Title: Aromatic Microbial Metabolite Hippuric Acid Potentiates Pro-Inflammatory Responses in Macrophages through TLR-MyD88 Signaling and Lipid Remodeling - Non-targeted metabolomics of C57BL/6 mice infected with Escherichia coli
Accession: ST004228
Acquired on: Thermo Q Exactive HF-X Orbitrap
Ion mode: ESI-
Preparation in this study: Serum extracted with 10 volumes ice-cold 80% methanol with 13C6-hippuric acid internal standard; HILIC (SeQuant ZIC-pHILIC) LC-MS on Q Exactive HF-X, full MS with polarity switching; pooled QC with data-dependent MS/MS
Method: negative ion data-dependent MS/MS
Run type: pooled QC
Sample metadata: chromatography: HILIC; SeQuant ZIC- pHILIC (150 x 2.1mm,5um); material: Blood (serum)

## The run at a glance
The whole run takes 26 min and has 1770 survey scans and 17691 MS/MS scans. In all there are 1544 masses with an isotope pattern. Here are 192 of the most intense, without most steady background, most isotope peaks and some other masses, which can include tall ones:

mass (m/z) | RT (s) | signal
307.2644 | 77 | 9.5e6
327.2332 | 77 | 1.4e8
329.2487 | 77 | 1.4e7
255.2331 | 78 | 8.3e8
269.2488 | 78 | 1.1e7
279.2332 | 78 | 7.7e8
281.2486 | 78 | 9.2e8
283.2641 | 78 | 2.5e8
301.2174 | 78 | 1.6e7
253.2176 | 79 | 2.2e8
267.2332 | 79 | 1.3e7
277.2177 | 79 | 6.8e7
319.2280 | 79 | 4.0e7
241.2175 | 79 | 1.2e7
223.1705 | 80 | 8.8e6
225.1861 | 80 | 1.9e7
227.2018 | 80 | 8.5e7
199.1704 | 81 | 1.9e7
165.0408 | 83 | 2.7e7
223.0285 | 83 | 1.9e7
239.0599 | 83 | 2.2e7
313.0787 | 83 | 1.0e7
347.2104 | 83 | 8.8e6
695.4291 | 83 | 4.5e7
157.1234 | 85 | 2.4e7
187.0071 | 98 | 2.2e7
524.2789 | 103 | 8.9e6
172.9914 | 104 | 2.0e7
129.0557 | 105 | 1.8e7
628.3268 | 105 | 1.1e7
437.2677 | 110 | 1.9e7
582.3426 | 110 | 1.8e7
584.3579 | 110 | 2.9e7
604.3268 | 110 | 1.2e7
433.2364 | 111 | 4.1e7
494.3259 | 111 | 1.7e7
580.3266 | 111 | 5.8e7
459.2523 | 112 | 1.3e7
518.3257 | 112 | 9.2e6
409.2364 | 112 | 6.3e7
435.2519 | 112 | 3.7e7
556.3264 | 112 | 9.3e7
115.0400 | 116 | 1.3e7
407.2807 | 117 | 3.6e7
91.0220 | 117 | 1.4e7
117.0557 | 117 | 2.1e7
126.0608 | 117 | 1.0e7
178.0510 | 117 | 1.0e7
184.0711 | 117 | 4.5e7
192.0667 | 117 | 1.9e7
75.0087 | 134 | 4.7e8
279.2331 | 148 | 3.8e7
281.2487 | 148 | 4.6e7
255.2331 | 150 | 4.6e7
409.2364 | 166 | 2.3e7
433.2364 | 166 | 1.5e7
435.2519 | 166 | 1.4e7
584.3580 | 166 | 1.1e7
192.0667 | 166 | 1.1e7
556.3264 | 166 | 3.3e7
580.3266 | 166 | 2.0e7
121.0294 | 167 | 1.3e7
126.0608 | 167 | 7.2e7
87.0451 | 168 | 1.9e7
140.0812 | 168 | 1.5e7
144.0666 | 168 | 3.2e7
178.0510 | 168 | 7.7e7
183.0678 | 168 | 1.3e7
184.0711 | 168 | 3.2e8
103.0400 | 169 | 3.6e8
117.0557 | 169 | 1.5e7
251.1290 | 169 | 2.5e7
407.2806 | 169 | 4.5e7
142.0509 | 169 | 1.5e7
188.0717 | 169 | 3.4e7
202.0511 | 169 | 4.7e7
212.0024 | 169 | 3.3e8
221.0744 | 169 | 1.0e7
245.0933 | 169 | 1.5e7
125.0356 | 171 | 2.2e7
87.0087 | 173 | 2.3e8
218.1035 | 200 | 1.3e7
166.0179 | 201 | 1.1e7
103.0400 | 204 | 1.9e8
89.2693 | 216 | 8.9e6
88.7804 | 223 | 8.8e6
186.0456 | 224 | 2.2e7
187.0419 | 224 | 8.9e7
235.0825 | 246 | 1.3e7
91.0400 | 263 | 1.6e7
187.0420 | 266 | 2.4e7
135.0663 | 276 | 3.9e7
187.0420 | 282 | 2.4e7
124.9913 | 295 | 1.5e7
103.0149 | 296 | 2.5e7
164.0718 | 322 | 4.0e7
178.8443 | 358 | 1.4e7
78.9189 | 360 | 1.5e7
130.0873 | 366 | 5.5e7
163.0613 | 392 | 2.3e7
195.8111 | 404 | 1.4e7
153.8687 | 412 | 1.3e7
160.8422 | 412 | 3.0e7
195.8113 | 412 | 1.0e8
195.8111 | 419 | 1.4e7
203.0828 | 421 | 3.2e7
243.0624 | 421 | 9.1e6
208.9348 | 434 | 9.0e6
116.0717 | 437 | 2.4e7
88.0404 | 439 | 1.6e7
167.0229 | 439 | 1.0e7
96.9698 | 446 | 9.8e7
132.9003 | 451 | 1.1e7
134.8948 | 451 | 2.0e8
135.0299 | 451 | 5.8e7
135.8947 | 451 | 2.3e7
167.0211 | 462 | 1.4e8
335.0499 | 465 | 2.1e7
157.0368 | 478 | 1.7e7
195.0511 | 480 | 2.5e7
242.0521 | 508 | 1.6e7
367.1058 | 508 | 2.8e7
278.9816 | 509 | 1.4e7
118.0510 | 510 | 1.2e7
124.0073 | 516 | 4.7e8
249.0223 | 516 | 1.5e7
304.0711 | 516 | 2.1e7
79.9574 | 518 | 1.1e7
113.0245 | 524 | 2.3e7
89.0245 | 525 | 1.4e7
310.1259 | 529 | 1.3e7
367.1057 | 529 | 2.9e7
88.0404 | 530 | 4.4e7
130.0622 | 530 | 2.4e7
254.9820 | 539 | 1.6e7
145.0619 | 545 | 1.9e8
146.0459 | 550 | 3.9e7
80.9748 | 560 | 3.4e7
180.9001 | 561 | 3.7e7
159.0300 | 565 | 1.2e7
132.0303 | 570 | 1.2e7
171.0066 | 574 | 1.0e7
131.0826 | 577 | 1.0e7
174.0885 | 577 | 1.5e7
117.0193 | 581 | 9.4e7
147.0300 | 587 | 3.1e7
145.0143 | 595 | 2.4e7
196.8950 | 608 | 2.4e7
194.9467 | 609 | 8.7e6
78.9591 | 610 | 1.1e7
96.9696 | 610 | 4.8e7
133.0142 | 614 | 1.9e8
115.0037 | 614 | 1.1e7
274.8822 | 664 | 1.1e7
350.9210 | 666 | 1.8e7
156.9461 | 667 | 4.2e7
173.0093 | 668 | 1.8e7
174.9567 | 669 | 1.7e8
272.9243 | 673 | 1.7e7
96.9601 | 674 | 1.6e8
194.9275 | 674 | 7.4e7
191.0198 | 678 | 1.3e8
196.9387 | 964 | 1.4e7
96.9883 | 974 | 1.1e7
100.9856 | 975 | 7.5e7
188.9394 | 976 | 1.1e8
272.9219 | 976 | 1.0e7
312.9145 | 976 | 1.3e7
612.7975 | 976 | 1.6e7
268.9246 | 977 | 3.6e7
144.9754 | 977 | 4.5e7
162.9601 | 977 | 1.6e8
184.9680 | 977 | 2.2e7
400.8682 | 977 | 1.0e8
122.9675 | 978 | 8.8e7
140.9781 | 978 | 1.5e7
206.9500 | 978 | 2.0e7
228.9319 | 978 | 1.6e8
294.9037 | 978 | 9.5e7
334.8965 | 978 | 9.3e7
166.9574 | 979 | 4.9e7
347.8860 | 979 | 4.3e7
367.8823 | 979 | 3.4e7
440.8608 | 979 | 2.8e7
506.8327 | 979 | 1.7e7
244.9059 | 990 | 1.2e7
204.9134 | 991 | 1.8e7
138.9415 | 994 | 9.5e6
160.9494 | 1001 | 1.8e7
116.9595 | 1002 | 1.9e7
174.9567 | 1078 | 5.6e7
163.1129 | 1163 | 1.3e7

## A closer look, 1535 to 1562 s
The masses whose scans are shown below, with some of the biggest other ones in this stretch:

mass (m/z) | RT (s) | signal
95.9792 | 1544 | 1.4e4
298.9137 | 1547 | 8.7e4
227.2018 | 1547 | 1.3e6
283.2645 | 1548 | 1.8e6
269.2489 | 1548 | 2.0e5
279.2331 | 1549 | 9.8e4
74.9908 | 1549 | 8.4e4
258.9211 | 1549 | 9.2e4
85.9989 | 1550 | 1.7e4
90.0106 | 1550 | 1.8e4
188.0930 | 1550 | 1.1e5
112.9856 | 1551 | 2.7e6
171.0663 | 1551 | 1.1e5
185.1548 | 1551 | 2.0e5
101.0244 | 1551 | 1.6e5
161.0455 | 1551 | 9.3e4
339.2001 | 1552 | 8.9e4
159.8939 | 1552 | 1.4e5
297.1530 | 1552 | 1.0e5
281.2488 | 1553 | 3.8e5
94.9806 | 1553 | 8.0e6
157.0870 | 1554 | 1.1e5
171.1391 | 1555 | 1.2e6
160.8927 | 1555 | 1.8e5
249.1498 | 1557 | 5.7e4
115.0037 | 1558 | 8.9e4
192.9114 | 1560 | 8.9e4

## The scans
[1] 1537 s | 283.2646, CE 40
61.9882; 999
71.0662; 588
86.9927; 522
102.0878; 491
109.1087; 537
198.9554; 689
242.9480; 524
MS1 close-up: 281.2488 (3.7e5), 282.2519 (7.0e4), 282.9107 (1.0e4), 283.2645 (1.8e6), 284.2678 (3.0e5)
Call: Best ion formula, uncertain: C18H35O2-. Some main peaks are unassigned, so the spectrum may be mixed.

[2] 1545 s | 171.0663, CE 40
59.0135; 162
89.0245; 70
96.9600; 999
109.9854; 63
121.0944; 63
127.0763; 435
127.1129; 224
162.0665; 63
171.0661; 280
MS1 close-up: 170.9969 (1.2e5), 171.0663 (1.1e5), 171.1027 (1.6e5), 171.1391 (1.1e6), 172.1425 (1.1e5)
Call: The ion is C8H11O4-. The spectrum may be mixed.

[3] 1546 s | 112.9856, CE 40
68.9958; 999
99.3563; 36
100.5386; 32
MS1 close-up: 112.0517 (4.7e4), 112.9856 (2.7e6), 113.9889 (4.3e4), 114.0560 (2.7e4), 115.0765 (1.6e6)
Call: Likely Trifluoroacetic acid, O=C(O)C(F)(F)F (C2HF3O2, [M-H]-). A better scan would help confirm this. Estimated probability 0.72.
Peak formulas, by exact mass:
  68.9958 = CF3- loss of CO2
Possible structures for C2HF3O2 [M-H]- (probability):
  0.72 Trifluoroacetic acid, O=C(O)C(F)(F)F
  0.28 something else

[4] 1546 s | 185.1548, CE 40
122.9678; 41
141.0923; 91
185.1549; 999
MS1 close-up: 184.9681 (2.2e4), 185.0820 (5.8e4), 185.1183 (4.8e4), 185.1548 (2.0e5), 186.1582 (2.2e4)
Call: Best ion formula, uncertain: C11H21O2-. A better scan would help confirm this. Estimated probability 0.90.
Peak formulas, by exact mass:
  185.1549 = precursor
  141.0923 = C8H13O2- loss of C3H8

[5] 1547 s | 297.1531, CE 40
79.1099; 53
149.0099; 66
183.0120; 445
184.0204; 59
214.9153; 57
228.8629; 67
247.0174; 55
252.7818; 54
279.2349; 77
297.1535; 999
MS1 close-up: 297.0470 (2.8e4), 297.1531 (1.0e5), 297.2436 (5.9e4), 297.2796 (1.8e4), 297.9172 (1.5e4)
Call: The ion is C16H25O3S-. A better scan would help confirm this. Estimated probability 0.95. The spectrum may be mixed.
Peak formulas, by exact mass:
  297.1535 = precursor
  184.0204 = C8H8O3S-•
  183.0120 = C8H7O3S- loss of C8H18

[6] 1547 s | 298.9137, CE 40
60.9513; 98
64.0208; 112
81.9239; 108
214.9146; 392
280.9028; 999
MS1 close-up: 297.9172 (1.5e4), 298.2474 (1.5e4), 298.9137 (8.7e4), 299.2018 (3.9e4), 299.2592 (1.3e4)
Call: Likely inorganic or metal-containing ion. Estimated probability 0.65.

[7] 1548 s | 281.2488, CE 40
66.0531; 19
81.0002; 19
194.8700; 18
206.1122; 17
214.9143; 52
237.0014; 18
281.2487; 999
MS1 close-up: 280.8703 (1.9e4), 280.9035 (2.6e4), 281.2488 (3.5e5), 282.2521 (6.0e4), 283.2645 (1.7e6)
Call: Best ion formula, uncertain: C18H33O2-.

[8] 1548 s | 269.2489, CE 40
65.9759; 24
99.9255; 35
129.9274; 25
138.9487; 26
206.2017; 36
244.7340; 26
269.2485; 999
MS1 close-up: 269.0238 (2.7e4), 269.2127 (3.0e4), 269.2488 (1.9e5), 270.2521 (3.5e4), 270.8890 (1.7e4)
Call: Best ion formula, uncertain: C17H33O2-.

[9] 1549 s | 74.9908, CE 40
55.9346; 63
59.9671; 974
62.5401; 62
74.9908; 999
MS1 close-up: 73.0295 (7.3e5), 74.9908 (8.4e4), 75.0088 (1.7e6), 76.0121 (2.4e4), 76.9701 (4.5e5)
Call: Tentatively Thioacetic acid, CC(=O)S (C2H4OS, [M-H]-). A better scan would help confirm this. Estimated probability 0.69. The spectrum may be mixed.
Possible structures for C2H4OS [M-H]- (probability):
  0.69 Thioacetic acid, CC(=O)S
  0.31 something else

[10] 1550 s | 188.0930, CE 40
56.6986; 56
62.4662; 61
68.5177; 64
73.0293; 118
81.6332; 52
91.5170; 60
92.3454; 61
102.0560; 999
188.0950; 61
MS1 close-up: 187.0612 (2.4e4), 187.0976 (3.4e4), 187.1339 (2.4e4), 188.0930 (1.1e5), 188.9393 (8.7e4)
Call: The ion is C8H14NO4-. Estimated probability 1.00.
Peak formulas, by exact mass:
  188.0950 = precursor
  102.0560 = C4H8NO2- loss of C4H6O2
  73.0293 = C3H5O2- loss of C5H9NO2

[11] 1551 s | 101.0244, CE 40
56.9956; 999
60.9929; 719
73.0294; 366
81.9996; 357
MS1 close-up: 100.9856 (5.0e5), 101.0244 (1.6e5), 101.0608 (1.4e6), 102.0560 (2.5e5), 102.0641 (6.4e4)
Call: The ion is C4H5O3-. The spectrum may be mixed.

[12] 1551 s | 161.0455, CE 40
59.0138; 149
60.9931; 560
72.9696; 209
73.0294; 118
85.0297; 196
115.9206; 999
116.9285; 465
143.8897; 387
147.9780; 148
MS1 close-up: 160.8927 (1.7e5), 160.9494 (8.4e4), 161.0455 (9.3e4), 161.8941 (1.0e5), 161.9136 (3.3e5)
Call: Best ion formula, uncertain: C6H9O5-. The spectrum may be mixed.

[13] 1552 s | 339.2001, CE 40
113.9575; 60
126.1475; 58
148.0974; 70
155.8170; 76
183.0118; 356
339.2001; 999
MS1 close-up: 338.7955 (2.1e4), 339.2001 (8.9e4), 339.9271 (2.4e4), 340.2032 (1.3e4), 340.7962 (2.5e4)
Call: Candidate ion formulas, none certain: C19H31O3S- 0.22.

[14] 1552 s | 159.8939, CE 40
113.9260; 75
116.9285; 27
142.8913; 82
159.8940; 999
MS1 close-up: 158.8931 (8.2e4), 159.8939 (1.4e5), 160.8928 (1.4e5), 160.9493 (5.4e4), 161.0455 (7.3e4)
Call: Likely inorganic or metal-containing ion. Estimated probability 0.80.

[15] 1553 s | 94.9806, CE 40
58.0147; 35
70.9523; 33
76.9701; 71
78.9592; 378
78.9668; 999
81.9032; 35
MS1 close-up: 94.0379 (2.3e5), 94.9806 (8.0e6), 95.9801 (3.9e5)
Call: Likely inorganic or metal-containing ion. Estimated probability 0.80.

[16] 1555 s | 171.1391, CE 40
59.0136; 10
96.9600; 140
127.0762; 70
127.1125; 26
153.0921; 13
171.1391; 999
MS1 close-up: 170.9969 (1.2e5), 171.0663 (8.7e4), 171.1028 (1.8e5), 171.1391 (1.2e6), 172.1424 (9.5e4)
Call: Likely formula C10H20O2 ([M-H]-, ion C10H19O2-).

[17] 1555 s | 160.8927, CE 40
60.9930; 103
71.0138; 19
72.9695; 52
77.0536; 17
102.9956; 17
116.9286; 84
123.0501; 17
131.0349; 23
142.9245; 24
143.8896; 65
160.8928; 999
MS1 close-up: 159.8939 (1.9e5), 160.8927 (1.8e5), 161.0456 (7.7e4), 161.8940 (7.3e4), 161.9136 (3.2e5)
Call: No confident match or formula. The spectrum may be mixed.

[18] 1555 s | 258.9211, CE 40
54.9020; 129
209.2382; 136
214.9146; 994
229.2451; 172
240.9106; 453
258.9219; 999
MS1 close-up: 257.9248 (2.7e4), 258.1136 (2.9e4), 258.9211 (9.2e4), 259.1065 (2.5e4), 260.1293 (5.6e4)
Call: Likely inorganic or metal-containing ion. Estimated probability 0.65.

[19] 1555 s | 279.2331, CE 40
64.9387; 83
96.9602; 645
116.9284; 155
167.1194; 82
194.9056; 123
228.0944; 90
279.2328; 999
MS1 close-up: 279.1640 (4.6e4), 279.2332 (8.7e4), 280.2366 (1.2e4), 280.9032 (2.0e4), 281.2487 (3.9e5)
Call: Best ion formula, uncertain: C18H31O2-.

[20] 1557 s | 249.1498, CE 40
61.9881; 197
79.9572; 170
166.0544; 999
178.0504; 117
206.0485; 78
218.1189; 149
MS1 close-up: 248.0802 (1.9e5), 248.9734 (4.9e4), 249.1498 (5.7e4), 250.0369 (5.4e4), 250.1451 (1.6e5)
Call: Best ion formula, uncertain: C15H21O3-. Some main peaks are unassigned, so the spectrum may be mixed. The spectrum may be mixed.

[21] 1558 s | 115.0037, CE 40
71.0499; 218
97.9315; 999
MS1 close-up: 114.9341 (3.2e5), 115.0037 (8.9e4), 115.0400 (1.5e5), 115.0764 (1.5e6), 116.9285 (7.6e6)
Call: Best ion formula, uncertain: C4H3O4-. The spectrum may be mixed.

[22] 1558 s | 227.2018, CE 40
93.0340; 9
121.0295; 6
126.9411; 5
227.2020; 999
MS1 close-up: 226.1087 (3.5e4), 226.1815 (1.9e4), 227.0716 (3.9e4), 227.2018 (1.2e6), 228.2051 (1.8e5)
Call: Likely formula C14H28O2 ([M-H]-, ion C14H27O2-).

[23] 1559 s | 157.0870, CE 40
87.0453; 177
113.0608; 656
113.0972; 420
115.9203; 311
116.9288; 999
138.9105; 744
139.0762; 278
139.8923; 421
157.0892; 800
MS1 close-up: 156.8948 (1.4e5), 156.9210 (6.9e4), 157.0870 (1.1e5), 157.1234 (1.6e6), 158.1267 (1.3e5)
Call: Likely formula C8H14O3 ([M-H]-, ion C8H13O3-). The spectrum may be mixed.

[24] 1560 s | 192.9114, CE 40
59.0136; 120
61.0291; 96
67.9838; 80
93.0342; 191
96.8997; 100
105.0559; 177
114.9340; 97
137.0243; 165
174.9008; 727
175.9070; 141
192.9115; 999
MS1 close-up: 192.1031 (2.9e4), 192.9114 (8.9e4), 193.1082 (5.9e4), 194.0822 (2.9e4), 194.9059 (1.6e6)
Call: Likely inorganic or metal-containing ion. Estimated probability 0.80. The spectrum may be mixed.

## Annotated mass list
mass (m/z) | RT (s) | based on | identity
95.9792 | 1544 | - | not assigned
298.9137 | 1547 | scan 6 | probably an inorganic or metal-containing ion
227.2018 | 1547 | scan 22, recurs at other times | probably C14H28O2 [M-H]- (perhaps background, or a peak's tail)
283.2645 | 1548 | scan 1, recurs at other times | tentatively C18H35O2- (the spectrum may be mixed) (perhaps background, or a peak's tail)
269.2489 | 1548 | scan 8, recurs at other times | tentatively C17H33O2- (perhaps background, or a peak's tail)
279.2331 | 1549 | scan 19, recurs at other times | tentatively C18H31O2- (perhaps background, or a peak's tail)
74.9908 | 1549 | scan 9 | tentatively Thioacetic acid, C2H4OS [M-H]- (the spectrum may be mixed)
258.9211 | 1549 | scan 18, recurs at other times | probably an inorganic or metal-containing ion (perhaps background, or a peak's tail)
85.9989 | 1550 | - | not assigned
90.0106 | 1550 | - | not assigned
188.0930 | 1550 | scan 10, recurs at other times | C8H14NO4- (perhaps background, or a peak's tail)
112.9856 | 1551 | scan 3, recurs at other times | likely Trifluoroacetic acid, C2HF3O2 [M-H]-, usually a lab contaminant (perhaps background, or a peak's tail)
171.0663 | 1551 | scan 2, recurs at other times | probably C8H11O4- (the spectrum may be mixed) (perhaps background, or a peak's tail)
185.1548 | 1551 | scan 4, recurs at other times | tentatively C11H21O2- (perhaps background, or a peak's tail)
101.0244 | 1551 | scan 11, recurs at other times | probably C4H5O3- (the spectrum may be mixed) (perhaps background, or a peak's tail)
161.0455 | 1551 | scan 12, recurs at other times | tentatively C6H9O5- (the spectrum may be mixed) (perhaps background, or a peak's tail)
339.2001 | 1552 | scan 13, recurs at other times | not assigned (perhaps background, or a peak's tail)
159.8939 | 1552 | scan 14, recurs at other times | probably an inorganic or metal-containing ion (perhaps background, or a peak's tail)
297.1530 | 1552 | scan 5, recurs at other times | probably C16H25O3S- (the spectrum may be mixed) (perhaps background, or a peak's tail)
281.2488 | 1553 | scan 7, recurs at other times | tentatively C18H33O2- (perhaps background, or a peak's tail)
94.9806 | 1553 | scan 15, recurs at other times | probably an inorganic or metal-containing ion (perhaps background, or a peak's tail)
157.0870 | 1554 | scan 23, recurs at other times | probably C8H14O3 [M-H]- (the spectrum may be mixed) (perhaps background, or a peak's tail)
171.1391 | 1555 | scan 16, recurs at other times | probably C10H20O2 [M-H]- (perhaps background, or a peak's tail)
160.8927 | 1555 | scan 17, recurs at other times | not assigned (perhaps background, or a peak's tail)
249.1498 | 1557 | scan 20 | tentatively C15H21O3- (the spectrum may be mixed)
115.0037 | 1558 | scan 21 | tentatively C4H3O4- (the spectrum may be mixed)
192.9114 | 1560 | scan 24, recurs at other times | probably an inorganic or metal-containing ion (perhaps background, or a peak's tail)